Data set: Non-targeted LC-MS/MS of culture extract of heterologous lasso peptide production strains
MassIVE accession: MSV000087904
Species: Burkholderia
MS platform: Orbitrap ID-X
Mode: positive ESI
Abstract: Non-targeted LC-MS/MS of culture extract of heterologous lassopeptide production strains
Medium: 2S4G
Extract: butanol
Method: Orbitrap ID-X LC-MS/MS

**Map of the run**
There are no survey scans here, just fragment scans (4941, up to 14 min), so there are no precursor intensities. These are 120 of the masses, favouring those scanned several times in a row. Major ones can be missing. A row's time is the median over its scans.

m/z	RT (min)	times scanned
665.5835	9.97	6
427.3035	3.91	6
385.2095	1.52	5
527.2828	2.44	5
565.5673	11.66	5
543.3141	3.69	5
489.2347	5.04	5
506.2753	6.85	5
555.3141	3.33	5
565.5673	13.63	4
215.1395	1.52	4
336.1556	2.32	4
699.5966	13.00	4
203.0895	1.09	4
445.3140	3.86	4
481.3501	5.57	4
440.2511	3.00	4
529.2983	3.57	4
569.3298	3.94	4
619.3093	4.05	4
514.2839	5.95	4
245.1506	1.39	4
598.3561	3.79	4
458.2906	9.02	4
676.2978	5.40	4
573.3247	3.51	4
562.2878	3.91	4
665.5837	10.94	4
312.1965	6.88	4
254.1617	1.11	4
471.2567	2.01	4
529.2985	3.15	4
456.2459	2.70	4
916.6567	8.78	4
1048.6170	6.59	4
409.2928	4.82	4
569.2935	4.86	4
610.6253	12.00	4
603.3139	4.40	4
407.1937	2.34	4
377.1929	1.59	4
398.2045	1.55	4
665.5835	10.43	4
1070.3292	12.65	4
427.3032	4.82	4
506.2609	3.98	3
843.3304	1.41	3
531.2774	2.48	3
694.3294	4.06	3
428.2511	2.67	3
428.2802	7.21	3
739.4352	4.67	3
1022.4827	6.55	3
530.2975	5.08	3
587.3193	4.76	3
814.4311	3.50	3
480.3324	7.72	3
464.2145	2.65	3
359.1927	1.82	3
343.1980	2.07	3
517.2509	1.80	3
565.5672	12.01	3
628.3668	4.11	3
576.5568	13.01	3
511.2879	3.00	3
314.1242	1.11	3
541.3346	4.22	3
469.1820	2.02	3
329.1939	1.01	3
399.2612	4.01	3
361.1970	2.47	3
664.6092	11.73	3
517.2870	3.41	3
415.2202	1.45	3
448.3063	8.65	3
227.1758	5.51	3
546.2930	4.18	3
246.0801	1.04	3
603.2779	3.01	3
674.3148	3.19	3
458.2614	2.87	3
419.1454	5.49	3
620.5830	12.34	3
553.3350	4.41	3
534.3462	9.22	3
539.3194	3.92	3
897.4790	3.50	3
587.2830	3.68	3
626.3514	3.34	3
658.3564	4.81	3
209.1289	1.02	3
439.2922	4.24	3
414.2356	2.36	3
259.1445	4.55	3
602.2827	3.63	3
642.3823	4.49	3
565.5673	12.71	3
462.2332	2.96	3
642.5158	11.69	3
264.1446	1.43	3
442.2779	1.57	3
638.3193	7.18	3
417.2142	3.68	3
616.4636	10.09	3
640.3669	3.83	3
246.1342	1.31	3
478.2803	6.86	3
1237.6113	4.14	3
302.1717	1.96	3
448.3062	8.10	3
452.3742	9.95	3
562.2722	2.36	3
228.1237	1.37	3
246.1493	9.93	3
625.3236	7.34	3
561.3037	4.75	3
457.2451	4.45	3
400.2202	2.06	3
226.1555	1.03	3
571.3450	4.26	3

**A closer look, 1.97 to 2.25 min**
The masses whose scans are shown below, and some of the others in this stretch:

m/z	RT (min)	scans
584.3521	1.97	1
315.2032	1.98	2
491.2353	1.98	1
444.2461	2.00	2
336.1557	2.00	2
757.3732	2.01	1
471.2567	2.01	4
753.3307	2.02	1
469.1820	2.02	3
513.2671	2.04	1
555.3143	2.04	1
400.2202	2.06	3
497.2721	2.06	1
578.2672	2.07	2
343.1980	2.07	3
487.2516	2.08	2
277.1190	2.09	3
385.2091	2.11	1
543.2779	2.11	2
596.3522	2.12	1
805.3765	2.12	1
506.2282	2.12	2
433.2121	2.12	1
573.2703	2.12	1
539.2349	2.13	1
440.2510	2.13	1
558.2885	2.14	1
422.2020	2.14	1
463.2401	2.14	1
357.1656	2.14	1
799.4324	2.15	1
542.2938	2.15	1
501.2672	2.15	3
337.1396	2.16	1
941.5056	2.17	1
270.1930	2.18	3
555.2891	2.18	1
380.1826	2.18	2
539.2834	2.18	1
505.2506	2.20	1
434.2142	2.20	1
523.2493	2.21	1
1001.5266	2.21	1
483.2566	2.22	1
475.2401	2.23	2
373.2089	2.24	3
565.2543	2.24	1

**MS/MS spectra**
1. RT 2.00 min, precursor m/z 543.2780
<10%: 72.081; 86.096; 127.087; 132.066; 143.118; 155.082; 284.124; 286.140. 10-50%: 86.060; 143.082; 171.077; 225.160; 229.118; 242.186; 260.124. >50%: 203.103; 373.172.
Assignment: Likely formula C23H38N6O9 ([M+H]+, ion C23H39N6O9+).
Peak assignments: 86.060 C4H8NO+; 127.087 C6H11N2O+; 132.066 C5H10NO3+; 143.082 C6H11N2O2+; 143.118 C7H15N2O+; 155.082 C7H11N2O2+; 171.077 C7H11N2O3+; 203.103 C8H15N2O4+; 225.160 C12H21N2O2+; 229.118 C10H17N2O4+; 242.186 C12H24N3O2+; 260.124 C10H18N3O5+; 286.140 C12H20N3O5+; 373.172 C15H25N4O7+ loss of C8H14N2O2

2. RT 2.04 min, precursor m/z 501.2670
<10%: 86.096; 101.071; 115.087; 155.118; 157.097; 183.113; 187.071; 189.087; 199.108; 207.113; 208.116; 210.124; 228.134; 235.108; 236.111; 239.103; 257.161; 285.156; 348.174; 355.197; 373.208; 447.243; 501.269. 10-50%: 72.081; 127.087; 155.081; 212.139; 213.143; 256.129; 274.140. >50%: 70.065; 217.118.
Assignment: Likely formula C21H36N6O8 ([M+H]+, ion C21H37N6O8+). Likely class: Polypeptides.
Peak assignments: 70.065 C4H8N+; 72.081 C4H10N+; 127.087 C6H11N2O+; 155.081 C7H11N2O2+; 183.113 C9H15N2O2+; 187.071 C7H11N2O4+; 199.108 C9H15N2O3+; 212.139 C10H18N3O2+; 217.118 C9H17N2O4+; 235.108 C12H15N2O3+; 256.129 C11H18N3O4+; 274.140 C11H20N3O5+; 285.156 C12H21N4O4+; 373.208 C16H29N4O6+ loss of C5H8N2O2; 501.269 C21H37N6O8+ (precursor)

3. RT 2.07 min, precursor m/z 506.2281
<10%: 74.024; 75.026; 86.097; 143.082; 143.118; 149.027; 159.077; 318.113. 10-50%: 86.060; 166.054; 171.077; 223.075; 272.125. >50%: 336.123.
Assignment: Likely formula C20H35N5O8S ([M+H]+, ion C20H36N5O8S+).
Peak assignments: 86.060 C4H8NO+; 143.082 C6H11N2O2+; 143.118 C7H15N2O+; 159.077 C6H11N2O3+; 166.054 C5H12NO3S+; 171.077 C7H11N2O3+; 272.125 C11H18N3O5+; 336.123 C12H22N3O6S+ loss of C8H14N2O2

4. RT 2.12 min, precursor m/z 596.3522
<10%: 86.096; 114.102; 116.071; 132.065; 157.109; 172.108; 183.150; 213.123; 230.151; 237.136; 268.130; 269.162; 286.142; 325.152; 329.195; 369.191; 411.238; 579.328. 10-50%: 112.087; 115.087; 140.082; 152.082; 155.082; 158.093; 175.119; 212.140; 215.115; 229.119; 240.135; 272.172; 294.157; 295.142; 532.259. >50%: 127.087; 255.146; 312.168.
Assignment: Likely formula C26H45N9O7 ([M+H]+, ion C26H46N9O7+). Likely class: Polypeptides.
Peak assignments: 86.096 C5H12N+; 112.087 C5H10N3+; 114.102 C5H12N3+; 115.087 C5H11N2O+; 116.071 C5H10NO2+; 127.087 C6H11N2O+; 132.065 C5H10NO3+; 140.082 C6H10N3O+; 152.082 C7H10N3O+; 155.082 C7H11N2O2+; 157.109 C6H13N4O+; 158.093 C6H12N3O2+; 172.108 C7H14N3O2+; 175.119 C6H15N4O2+; 212.140 C10H18N3O2+; 213.123 C10H17N2O3+; 215.115 C8H15N4O3+; 230.151 C10H20N3O3+; 240.135 C11H18N3O3+; 255.146 C11H19N4O3+; 272.172 C11H22N5O3+; 286.142 C13H16N7O+; 294.157 C13H20N5O3+; 295.142 C14H15N8+; 312.168 C14H18N9+; 369.191 C19H29O7+

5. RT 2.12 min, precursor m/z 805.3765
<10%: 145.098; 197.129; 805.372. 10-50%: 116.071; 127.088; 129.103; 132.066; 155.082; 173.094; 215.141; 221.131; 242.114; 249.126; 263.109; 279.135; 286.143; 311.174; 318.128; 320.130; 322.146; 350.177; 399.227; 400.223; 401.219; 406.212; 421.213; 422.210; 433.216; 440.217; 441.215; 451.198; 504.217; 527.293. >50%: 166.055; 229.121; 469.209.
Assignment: Low-mass fragments fit 155.082 C7H11N2O2+, 145.098 C6H13N2O2+, 129.103 C6H13N2O+, 116.071 C5H10NO2+.

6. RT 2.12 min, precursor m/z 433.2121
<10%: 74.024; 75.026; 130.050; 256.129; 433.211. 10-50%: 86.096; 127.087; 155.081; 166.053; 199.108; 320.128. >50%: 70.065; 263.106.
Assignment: Likely formula C18H32N4O6S ([M+H]+, ion C18H33N4O6S+). Likely class: Polypeptides. This scan alone may not settle the call.
Peak assignments: 70.065 C4H8N+; 86.096 C5H12N+; 127.087 C6H11N2O+; 155.081 C7H11N2O2+; 166.053 C5H12NO3S+; 199.108 C9H15N2O3+; 256.129 C11H18N3O4+ loss of C7H15NO2S; 263.106 C10H19N2O4S+ loss of C8H14N2O2; 320.128 C12H22N3O5S+ loss of C6H11NO; 433.211 C18H33N4O6S+ (precursor)

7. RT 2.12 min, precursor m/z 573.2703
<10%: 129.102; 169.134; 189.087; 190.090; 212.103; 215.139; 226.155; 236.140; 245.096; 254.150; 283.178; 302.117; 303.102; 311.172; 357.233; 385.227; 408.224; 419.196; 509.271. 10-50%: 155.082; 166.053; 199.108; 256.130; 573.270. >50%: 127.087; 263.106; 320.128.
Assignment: Low-mass fragments fit 169.134 C9H17N2O+, 155.082 C7H11N2O2+, 127.087 C6H11N2O+.

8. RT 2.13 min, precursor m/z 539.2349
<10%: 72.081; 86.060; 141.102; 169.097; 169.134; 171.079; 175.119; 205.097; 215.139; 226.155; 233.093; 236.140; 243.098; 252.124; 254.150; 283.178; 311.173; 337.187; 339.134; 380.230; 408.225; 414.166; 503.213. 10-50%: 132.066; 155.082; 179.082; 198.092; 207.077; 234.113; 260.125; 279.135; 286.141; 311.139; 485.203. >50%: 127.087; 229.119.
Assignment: Tentative formulas, best first: C24H35N4O10+ 0.23. Precursor loses 3 H2O to 485.203. Low-mass fragments fit 169.134 C9H17N2O+, 169.097 C8H13N2O2+, 155.082 C7H11N2O2+, 132.066 C5H10NO3+, 127.087 C6H11N2O+, 86.060 C4H8NO+.

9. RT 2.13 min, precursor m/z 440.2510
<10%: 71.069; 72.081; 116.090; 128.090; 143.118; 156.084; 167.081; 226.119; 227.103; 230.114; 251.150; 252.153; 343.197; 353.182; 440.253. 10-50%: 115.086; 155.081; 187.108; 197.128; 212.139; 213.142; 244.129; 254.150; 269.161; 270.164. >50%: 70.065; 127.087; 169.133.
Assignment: Likely formula C20H33N5O6 ([M+H]+, ion C20H34N5O6+). Likely class: Polypeptides.
Chance of each structure for C20H33N5O6 [M+H]+: 0.14 CC(NC(=O)C1CCCN1C(=O)CNC(=O)C(NC(=O)C1CCCN1)C(C)C)C(=O)O (in silico); 0.86 none of these
Peak assignments: 70.065 C4H8N+; 72.081 C4H10N+; 115.086 C5H11N2O+; 127.087 C6H11N2O+; 155.081 C7H11N2O2+; 167.081 C8H11N2O2+; 169.133 C9H17N2O+; 187.108 C8H15N2O3+; 197.128 C10H17N2O2+; 212.139 C10H18N3O2+; 244.129 C10H18N3O4+ loss of C10H16N2O2; 254.150 C12H20N3O3+ loss of C8H14N2O3; 269.161 C12H21N4O3+ loss of C8H13NO3; 353.182 C16H25N4O5+ loss of C4H9NO; 440.253 C20H34N5O6+ (precursor)

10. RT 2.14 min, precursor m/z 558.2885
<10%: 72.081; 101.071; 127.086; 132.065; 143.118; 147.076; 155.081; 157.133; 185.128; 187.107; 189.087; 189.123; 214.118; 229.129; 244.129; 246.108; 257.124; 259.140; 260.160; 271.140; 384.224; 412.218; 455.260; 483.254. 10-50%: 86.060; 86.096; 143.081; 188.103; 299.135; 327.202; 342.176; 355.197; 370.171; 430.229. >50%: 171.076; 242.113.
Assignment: Likely formula C23H39N7O9 ([M+H]+, ion C23H40N7O9+).
Peak assignments: 86.060 C4H8NO+; 86.096 C5H12N+; 127.086 C6H11N2O+; 132.065 C5H10NO3+; 143.081 C6H11N2O2+; 155.081 C7H11N2O2+; 157.133 C8H17N2O+; 171.076 C7H11N2O3+; 187.107 C8H15N2O3+; 188.103 C7H14N3O3+; 189.087 C7H13N2O4+; 189.123 C8H17N2O3+; 214.118 C9H16N3O3+; 242.113 C10H16N3O4+; 244.129 C10H18N3O4+; 246.108 C9H16N3O5+; 259.140 C10H19N4O4+; 299.135 C12H19N4O5+; 370.171 C15H24N5O6+ loss of C8H16N2O3; 430.229 C18H32N5O7+ loss of C5H8N2O2

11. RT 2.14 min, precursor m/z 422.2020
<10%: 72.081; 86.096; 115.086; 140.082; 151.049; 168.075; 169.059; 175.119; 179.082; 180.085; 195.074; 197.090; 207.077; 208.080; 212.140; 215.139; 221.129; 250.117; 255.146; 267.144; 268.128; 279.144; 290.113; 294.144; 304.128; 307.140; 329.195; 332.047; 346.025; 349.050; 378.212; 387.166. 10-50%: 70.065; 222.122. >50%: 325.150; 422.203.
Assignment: Likely formula C17H29N5O6 ([M+Na]+, ion C17H29N5NaO6+). Likely class: Polypeptides. This ion alone may not settle the call.
Peak assignments: 70.065 C4H8N+; 86.096 C5H12N+; 169.059 C5H10N2NaO3+; 175.119 C6H15N4O2+; 195.074 C7H12N2NaO3+; 197.090 C7H14N2NaO3+; 268.128 C10H19N3NaO4+ loss of C7H10N2O2; 294.144 C14H20N3O4+ loss of C3H9N2NaO2; 307.140 C14H19N4O4+; 422.203 C17H29N5NaO6+ (precursor)

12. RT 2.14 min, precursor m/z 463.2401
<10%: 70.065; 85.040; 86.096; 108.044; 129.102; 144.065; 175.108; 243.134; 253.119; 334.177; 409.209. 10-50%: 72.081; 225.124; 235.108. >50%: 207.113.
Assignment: Tentative formulas, best first: C19H35N4O9+ 0.51. Top candidate: [M+H]+ of C19H34N4O9. If C19H35N4O9+: assigned ions: 409.209 C19H29N4O6+, 334.177 C17H24N3O4+, 253.119 C12H17N2O4+, 243.134 C11H19N2O4+, 235.108 C12H15N2O3+, 225.124 C11H17N2O3+, 207.113 C11H15N2O2+, 175.108 C7H15N2O3+, 144.065 C6H10NO3+, 72.081 C4H10N+.

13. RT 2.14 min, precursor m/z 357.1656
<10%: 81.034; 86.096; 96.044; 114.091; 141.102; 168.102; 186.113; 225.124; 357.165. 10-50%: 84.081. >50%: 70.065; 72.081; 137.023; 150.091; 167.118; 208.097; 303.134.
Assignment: Tentative formulas, best first: C16H25N2O7+ 0.62. Top candidate: [M+H]+ of C16H24N2O7. If C16H25N2O7+: assigned product ions: 303.134 C16H19N2O4+, 225.124 C11H17N2O3+, 208.097 C11H14NO3+, 186.113 C9H16NO3+, 168.102 C9H14NO2+, 167.118 C9H15N2O+, 150.091 C9H12NO+, 137.023 C7H5O3+, 96.044 C5H6NO+, 84.081 C5H10N+, 81.034 C5H5O+, 72.081 C4H10N+, 70.065 C4H8N+. Precursor loses 3 H2O to 303.134.

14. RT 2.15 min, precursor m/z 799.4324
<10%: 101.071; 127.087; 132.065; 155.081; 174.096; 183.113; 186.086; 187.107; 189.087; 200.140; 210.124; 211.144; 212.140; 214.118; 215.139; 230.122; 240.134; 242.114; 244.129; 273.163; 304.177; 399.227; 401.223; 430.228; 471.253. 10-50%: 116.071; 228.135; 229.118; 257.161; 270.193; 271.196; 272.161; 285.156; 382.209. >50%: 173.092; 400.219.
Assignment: Appears at about the same time as scan 11, and the two masses fit one molecule, C17H29N5O6, as [M+Na]+ there and [2M+H]+ here. That would make the ion C34H59N10O12+.
Peak assignments: 116.071 C5H10NO2+; 127.087 C6H11N2O+; 155.081 C7H11N2O2+; 173.092 C7H13N2O3+; 183.113 C9H15N2O2+; 187.107 C8H15N2O3+; 189.087 C7H13N2O4+; 211.144 C11H19N2O2+; 215.139 C10H19N2O3+; 228.135 C10H18N3O3+; 229.118 C10H17N2O4+; 244.129 C10H18N3O4+; 257.161 C11H21N4O3+; 270.193 C12H24N5O2+; 272.161 C12H22N3O4+; 285.156 C12H21N4O4+

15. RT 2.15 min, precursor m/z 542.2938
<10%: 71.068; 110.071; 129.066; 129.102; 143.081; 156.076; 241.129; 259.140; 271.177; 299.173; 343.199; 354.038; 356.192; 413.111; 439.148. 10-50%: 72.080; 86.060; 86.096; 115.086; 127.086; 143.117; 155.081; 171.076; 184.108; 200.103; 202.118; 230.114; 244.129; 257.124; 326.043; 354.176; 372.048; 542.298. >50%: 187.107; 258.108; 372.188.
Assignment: Low-mass fragments fit 171.076 C7H11N2O3+, 129.066 C5H9N2O2+, 115.086 C5H11N2O+, 110.071 C5H8N3+, 86.096 C5H12N+, 86.060 C4H8NO+, 72.080 C4H10N+.

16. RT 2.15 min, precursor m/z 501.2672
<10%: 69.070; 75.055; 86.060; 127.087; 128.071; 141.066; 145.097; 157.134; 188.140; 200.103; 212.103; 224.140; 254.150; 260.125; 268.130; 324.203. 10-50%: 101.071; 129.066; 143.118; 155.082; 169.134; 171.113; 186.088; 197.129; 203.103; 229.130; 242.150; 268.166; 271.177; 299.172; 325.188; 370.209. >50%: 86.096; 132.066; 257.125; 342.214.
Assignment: Likely formula C21H36N6O8 ([M+H]+, ion C21H37N6O8+).
Peak assignments: 69.070 C5H9+; 75.055 C2H7N2O+; 86.060 C4H8NO+; 86.096 C5H12N+; 101.071 C4H9N2O+; 127.087 C6H11N2O+; 128.071 C6H10NO2+; 129.066 C5H9N2O2+; 132.066 C5H10NO3+; 141.066 C6H9N2O2+; 143.118 C7H15N2O+; 145.097 C6H13N2O2+; 155.082 C7H11N2O2+; 157.134 C8H17N2O+; 169.134 C9H17N2O+; 171.113 C8H15N2O2+; 186.088 C7H12N3O3+; 197.129 C10H17N2O2+; 200.103 C8H14N3O3+; 203.103 C8H15N2O4+; 212.103 C9H14N3O3+; 224.140 C11H18N3O2+; 229.130 C9H17N4O3+; 242.150 C11H20N3O3+; 254.150 C12H20N3O3+; 257.125 C10H17N4O4+; 260.125 C10H18N3O5+; 268.130 C12H18N3O4+; 268.166 C13H22N3O3+; 271.177 C12H23N4O3+; 299.172 C13H23N4O4+; 325.188 C15H25N4O4+ loss of C6H12N2O4; 342.214 C15H28N5O4+ loss of C6H9NO4; 370.209 C16H28N5O5+ loss of C5H9NO3

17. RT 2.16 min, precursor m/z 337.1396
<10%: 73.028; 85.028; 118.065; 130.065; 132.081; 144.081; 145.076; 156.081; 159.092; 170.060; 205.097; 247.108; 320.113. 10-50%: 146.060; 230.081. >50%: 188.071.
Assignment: Likely formula C16H20N2O6 ([M+H]+, ion C16H21N2O6+).
Chance of each structure for C16H20N2O6 [M+H]+: 0.13 NC(Cc1cn(C2OC(CO)C(O)C2O)c2ccccc12)C(=O)O (in silico); 0.04 NC(Cc1cn(C2OCC(O)C(O)C2O)c2ccccc12)C(=O)O; 0.04 NC(Cc1c(C2OCC(O)C(O)C2O)[nH]c2ccccc12)C(=O)O; 0.79 none of these
Peak assignments: 144.081 C10H10N+ loss of C6H11NO6; 146.060 C9H8NO+ loss of C7H13NO5; 188.071 C11H10NO2+ loss of C5H11NO4; 205.097 C11H13N2O2+ loss of C5H8O4; 230.081 C13H12NO3+ loss of C3H9NO3; 320.113 C16H18NO6+ loss of NH3

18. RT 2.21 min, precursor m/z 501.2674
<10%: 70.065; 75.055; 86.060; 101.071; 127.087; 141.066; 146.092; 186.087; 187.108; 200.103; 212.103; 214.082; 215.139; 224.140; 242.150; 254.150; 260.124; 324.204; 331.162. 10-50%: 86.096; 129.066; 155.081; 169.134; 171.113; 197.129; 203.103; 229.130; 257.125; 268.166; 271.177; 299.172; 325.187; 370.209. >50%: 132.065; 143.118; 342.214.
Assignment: Likely formula C21H36N6O8 ([M+H]+, ion C21H37N6O8+).
Peak assignments: 70.065 C4H8N+; 75.055 C2H7N2O+; 86.060 C4H8NO+; 86.096 C5H12N+; 101.071 C4H9N2O+; 127.087 C6H11N2O+; 129.066 C5H9N2O2+; 132.065 C5H10NO3+; 143.118 C7H15N2O+; 146.092 C5H12N3O2+; 155.081 C7H11N2O2+; 169.134 C9H17N2O+; 171.113 C8H15N2O2+; 186.087 C7H12N3O3+; 197.129 C10H17N2O2+; 200.103 C8H14N3O3+; 203.103 C8H15N2O4+; 212.103 C9H14N3O3+; 229.130 C9H17N4O3+; 242.150 C11H20N3O3+; 257.125 C10H17N4O4+; 260.124 C10H18N3O5+; 268.166 C13H22N3O3+; 271.177 C12H23N4O3+; 299.172 C13H23N4O4+; 324.204 C15H26N5O3+ loss of C6H11NO5; 325.187 C15H25N4O4+ loss of C6H12N2O4; 331.162 C13H23N4O6+ loss of C8H14N2O2; 370.209 C16H28N5O5+ loss of C5H9NO3

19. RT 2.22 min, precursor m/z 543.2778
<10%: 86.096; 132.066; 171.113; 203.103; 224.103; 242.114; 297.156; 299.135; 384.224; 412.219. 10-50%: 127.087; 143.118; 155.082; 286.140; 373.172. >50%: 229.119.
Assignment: Ion formula probably C23H39N6O9+. This ion alone may not settle the call.
Peak assignments: 86.096 C5H12N+; 127.087 C6H11N2O+; 132.066 C5H10NO3+; 143.118 C7H15N2O+; 155.082 C7H11N2O2+; 203.103 C8H15N2O4+; 229.119 C10H17N2O4+; 242.114 C10H16N3O4+; 286.140 C12H20N3O5+; 373.172 C15H25N4O7+ loss of C8H14N2O2

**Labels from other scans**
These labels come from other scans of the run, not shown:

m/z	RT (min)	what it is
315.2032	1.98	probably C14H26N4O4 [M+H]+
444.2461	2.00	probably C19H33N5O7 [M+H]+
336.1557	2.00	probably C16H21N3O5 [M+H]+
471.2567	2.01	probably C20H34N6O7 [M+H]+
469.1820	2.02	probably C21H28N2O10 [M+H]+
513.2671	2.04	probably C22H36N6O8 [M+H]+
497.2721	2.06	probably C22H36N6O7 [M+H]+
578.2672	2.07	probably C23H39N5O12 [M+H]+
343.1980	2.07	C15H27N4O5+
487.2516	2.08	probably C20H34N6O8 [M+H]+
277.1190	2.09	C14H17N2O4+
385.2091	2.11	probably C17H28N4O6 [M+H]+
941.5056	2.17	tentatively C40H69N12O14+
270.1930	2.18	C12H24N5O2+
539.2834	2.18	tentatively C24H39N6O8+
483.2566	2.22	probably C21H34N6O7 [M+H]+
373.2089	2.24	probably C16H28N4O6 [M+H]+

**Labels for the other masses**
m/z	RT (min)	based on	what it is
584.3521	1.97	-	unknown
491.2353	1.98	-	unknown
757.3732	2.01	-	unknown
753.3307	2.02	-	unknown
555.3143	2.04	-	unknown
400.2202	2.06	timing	probably [M+H]+ of the molecule that gives 422.2020 (C17H29N5O6)
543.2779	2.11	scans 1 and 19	probably C23H38N6O9 [M+H]+
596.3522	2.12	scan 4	probably C26H45N9O7 [M+H]+
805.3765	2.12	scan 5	unknown
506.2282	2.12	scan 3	probably C20H35N5O8S [M+H]+
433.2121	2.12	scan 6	probably C18H32N4O6S [M+H]+
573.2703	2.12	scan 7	unknown
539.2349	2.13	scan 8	unknown
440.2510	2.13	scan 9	probably C20H33N5O6 [M+H]+
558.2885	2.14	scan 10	probably C23H39N7O9 [M+H]+
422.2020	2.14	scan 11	probably C17H29N5O6 [M+Na]+
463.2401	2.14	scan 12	unknown
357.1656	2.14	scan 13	unknown
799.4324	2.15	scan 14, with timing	probably [2M+H]+ of the molecule that gives 422.2020 (C17H29N5O6)
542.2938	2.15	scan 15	unknown
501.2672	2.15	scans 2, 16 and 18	probably C21H36N6O8 [M+H]+
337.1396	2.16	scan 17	probably C16H20N2O6 [M+H]+
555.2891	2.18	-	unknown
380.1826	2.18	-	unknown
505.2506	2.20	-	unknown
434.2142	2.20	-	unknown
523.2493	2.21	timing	probably [M+Na]+ of the molecule that gives 501.2672 (C21H36N6O8)
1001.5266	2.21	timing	probably [2M+H]+ of the molecule that gives 501.2672 (C21H36N6O8)
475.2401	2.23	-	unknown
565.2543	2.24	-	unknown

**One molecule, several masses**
- At 2.14 min, 3 masses probably come from one molecule, C17H29N5O6: 422.2020 [M+Na]+, 400.2202 [M+H]+ and 799.4324 [2M+H]+.
- At 2.15 min, 3 masses probably come from one molecule, C21H36N6O8: 501.2672 [M+H]+, 523.2493 [M+Na]+ and 1001.5266 [2M+H]+.